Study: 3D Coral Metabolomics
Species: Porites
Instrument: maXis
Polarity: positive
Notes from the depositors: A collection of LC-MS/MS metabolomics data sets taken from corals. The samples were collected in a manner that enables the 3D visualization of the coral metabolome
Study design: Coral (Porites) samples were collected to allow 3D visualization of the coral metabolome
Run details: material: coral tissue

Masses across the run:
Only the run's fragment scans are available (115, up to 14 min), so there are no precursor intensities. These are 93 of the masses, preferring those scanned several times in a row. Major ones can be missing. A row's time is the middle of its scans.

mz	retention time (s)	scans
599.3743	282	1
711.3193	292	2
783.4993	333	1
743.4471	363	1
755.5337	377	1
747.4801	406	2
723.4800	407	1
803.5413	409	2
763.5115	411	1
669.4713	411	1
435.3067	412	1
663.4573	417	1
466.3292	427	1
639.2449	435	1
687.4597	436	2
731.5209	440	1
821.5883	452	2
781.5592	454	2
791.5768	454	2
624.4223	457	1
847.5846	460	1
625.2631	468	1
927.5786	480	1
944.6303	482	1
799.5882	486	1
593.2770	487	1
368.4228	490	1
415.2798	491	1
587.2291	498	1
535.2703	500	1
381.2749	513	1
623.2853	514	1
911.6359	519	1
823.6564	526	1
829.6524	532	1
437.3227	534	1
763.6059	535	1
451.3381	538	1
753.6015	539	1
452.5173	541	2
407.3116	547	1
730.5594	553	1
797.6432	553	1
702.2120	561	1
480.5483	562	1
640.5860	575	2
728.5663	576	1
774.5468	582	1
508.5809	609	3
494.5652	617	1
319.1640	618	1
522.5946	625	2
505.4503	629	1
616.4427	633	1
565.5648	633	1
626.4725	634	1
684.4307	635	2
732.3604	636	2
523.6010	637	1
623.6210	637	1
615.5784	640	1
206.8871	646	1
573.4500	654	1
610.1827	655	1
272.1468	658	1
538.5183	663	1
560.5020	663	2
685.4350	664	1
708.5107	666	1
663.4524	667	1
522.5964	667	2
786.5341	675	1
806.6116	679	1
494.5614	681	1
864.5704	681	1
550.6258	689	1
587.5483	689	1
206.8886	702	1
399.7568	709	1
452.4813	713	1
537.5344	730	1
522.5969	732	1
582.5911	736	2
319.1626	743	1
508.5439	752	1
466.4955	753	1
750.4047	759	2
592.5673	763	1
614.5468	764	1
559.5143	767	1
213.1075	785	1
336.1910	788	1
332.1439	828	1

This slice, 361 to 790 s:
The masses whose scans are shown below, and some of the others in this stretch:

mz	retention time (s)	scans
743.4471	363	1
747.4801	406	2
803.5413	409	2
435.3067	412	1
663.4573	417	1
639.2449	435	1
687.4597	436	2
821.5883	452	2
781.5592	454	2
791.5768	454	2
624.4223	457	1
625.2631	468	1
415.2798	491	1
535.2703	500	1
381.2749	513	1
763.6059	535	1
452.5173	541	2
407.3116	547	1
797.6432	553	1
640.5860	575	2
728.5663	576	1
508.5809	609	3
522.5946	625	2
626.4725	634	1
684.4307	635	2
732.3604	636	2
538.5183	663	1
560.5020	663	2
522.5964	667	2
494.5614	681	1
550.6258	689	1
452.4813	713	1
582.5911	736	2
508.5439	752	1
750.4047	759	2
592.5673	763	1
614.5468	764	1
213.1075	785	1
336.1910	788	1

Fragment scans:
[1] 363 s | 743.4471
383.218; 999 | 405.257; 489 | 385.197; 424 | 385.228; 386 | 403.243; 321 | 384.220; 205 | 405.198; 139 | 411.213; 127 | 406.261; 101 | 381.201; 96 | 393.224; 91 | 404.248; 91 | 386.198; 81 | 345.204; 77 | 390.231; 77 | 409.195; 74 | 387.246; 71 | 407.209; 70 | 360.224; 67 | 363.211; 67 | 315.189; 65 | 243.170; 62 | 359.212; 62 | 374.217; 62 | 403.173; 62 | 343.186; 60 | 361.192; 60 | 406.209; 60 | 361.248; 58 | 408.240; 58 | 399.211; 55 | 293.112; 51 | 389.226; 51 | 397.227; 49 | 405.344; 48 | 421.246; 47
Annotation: Candidate ion formulas, none certain: C39H68O11P+ 0.09.

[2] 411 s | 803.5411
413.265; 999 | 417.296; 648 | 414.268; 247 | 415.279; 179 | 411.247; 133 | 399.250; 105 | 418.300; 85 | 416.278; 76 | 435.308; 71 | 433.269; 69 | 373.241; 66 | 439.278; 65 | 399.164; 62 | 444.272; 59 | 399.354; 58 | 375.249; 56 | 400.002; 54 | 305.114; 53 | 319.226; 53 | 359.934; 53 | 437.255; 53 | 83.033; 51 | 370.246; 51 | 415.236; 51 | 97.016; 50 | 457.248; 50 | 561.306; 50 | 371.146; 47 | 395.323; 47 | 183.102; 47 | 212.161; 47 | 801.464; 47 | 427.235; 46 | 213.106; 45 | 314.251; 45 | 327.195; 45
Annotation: Best ion formula, uncertain: C48H76NaO8+.
Assigned peaks: 437.255 C24H37O7+; 433.269 C27H38NaO3+; 427.235 C22H35O8+; 417.296 C24H42NaO4+; 415.279 C24H40NaO4+; 415.236 C21H35O8+; 413.265 C24H38NaO4+; 399.250 C23H36NaO4+; 375.249 C21H36NaO4+; 305.114 C18H18NaO3+; 183.102 C10H15O3+

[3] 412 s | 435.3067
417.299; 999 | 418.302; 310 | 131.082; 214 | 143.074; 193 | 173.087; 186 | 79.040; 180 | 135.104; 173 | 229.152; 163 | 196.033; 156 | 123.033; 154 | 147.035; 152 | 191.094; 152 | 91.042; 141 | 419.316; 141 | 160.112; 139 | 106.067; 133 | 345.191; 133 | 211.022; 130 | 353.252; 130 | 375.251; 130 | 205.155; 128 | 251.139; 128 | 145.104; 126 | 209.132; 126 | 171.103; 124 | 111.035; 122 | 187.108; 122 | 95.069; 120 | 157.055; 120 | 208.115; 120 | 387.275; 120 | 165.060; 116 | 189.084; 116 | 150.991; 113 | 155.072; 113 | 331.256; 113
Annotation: Mass differences fit H2O to 417.299. Low-mass fragments fit 160.112 C11H14N+, 79.040 C2H7O3+.

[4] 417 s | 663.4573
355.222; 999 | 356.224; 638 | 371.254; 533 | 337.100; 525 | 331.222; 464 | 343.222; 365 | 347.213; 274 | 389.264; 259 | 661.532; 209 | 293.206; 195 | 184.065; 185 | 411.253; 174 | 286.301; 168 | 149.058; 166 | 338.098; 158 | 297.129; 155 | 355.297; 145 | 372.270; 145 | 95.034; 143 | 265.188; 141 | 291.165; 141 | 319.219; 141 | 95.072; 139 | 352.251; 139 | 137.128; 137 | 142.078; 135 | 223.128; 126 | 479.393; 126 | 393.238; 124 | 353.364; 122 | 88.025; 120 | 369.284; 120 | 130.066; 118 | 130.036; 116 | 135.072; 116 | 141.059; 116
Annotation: Low-mass fragments fit 130.066 C9H8N+, 95.034 C3H3N4+.

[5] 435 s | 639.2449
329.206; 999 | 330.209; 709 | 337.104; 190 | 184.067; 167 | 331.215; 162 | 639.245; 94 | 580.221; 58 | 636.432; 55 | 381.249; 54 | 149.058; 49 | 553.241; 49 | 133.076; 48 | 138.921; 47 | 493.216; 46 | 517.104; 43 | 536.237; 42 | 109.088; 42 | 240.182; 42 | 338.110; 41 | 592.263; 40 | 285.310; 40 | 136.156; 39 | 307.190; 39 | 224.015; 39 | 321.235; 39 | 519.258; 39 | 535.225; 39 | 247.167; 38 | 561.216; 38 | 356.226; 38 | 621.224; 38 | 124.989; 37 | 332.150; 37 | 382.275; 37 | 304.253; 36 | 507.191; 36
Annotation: The ion is C35H35N4O8+. A better scan would help confirm this.

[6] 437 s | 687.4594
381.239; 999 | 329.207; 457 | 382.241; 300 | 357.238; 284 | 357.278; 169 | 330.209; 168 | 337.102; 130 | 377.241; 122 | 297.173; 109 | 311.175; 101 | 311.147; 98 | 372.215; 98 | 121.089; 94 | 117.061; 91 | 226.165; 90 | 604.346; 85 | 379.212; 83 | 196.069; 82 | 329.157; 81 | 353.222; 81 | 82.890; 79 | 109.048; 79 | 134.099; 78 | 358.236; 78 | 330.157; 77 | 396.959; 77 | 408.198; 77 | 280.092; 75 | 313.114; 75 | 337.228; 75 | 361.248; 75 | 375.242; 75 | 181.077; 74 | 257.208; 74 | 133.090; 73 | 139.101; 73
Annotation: Low-mass fragments fit 109.048 C3H9O4+.

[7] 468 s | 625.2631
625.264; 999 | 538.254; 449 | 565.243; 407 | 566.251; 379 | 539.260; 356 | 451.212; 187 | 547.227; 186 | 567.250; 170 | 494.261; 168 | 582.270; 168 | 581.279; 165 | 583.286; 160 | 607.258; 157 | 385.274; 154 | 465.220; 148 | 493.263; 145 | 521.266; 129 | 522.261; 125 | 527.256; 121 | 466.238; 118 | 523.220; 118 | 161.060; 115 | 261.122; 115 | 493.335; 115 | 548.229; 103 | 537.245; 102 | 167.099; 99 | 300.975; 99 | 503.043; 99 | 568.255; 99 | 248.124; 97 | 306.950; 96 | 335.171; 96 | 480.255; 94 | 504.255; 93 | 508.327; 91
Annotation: Best ion formula, uncertain: C35H37N4O7+. A better scan would help confirm this.

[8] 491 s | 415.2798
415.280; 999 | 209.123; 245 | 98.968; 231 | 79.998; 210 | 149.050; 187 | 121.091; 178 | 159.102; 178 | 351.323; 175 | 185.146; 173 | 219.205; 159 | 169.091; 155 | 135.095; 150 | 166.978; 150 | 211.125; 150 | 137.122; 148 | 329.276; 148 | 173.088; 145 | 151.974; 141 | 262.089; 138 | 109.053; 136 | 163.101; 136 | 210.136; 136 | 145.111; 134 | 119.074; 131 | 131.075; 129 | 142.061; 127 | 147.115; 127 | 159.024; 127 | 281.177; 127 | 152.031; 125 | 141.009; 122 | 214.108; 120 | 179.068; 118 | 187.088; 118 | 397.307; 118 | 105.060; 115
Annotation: Best ion formula, uncertain: C24H40NaO4+. Another ion of the same compound would help confirm this. Some main peaks are unassigned, so the spectrum may be mixed.

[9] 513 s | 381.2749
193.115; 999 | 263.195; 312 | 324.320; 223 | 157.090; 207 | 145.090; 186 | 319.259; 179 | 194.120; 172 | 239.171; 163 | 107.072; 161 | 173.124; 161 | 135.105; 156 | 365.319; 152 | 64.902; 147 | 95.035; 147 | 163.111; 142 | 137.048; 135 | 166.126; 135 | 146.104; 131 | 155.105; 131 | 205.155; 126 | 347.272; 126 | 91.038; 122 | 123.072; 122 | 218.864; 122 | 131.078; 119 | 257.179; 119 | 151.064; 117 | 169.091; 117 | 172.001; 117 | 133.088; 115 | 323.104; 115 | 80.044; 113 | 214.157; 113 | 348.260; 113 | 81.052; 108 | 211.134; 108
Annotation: Low-mass fragments fit 95.035 C3H3N4+, 91.038 C3H7O3+.

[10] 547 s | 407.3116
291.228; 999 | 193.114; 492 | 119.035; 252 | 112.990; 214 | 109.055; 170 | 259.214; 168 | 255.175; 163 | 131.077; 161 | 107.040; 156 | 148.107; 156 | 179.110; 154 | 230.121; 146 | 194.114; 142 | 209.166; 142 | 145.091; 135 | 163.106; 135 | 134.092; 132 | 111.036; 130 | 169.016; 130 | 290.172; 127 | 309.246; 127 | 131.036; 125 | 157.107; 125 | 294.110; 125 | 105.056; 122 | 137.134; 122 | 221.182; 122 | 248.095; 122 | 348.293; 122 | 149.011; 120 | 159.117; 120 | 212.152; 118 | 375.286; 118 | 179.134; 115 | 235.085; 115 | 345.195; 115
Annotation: Mass differences fit CH4O to 375.286. Low-mass fragments fit 163.106 C6H15N2O3+, 159.117 C12H15+, 148.107 C5H14N3O2+, 137.134 C10H17+.

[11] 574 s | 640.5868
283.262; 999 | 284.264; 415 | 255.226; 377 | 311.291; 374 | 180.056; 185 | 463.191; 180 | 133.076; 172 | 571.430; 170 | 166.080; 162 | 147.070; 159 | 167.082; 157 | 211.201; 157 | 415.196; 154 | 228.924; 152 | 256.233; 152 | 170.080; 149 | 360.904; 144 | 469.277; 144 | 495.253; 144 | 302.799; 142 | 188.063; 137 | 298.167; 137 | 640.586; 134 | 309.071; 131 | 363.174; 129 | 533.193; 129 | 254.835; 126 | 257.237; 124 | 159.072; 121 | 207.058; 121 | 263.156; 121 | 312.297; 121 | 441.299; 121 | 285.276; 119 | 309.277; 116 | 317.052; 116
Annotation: Best ion formula, uncertain: C39H78NO5+. Some main peaks are unassigned, so the spectrum may be mixed.

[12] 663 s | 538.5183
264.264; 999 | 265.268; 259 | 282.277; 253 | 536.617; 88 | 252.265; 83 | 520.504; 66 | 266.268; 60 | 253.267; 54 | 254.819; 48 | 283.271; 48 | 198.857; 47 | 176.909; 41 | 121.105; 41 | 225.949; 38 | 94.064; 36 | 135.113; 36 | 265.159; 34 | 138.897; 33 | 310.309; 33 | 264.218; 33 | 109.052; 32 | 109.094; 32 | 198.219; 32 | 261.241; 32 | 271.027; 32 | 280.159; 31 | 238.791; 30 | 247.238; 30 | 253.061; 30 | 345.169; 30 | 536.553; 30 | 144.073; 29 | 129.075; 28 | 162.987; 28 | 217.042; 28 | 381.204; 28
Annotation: The ion is C34H68NO3+. Some main peaks are unassigned, so the spectrum may be mixed.

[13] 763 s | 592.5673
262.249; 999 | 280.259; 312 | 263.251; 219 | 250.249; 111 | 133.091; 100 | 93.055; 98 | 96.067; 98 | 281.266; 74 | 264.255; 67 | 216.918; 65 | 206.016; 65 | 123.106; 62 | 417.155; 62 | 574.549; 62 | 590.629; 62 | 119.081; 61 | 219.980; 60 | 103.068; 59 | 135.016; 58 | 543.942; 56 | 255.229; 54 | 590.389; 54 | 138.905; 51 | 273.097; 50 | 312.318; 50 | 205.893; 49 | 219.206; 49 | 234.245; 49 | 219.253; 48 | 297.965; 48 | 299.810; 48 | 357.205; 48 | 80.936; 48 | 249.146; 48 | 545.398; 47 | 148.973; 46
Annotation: Best ion formula, uncertain: C38H74NO3+. Some main peaks are unassigned, so the spectrum may be mixed.

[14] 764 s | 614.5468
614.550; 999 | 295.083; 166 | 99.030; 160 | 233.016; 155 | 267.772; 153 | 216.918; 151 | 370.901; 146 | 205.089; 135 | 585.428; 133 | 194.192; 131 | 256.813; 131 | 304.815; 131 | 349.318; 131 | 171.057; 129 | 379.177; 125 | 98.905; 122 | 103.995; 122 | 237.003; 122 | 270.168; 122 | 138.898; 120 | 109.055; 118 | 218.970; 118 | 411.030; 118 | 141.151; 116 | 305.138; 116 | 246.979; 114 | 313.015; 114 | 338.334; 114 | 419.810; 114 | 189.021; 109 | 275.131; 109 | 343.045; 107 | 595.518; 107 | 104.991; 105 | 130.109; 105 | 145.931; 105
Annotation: Best ion formula, uncertain: C38H73NNaO3+. Another ion of the same compound would help confirm this. Some main peaks are unassigned, so the spectrum may be mixed.

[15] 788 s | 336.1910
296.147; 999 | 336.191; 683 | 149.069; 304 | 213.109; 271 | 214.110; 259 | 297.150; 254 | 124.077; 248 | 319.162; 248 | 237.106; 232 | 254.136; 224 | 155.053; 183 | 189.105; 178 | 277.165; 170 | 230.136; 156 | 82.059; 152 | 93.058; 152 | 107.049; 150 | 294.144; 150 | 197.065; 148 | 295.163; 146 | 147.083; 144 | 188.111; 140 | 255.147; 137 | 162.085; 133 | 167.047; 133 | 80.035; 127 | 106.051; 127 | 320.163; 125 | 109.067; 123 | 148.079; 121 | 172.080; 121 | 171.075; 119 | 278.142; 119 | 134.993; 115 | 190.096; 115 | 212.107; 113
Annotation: Mass differences fit C3H6 to 294.144. Low-mass fragments fit 124.077 C7H10NO+.

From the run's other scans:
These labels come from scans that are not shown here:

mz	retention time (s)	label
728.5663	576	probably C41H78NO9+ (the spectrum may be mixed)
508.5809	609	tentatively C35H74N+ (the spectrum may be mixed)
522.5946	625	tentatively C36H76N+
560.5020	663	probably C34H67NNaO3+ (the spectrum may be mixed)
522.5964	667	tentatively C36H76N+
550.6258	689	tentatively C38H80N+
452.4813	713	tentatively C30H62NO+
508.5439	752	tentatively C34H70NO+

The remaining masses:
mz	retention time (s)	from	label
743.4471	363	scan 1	unknown
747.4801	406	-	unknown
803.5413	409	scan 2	tentatively C48H76NaO8+
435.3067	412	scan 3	unknown
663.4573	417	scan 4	unknown
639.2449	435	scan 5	probably C35H35N4O8+
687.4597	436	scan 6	unknown
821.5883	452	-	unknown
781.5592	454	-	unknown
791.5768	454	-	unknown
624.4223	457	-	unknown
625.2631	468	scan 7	tentatively C35H37N4O7+
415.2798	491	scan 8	tentatively C24H40NaO4+ (the spectrum may be mixed)
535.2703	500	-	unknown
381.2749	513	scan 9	unknown
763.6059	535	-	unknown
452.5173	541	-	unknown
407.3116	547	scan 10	unknown
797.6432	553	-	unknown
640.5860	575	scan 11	tentatively C39H78NO5+ (the spectrum may be mixed)
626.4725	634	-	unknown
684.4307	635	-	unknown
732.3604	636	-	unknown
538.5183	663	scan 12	probably C34H68NO3+ (the spectrum may be mixed)
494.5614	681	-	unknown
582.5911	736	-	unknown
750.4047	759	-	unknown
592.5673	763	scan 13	tentatively C38H74NO3+ (the spectrum may be mixed)
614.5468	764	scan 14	tentatively C38H73NNaO3+ (the spectrum may be mixed)
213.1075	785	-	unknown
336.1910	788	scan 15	unknown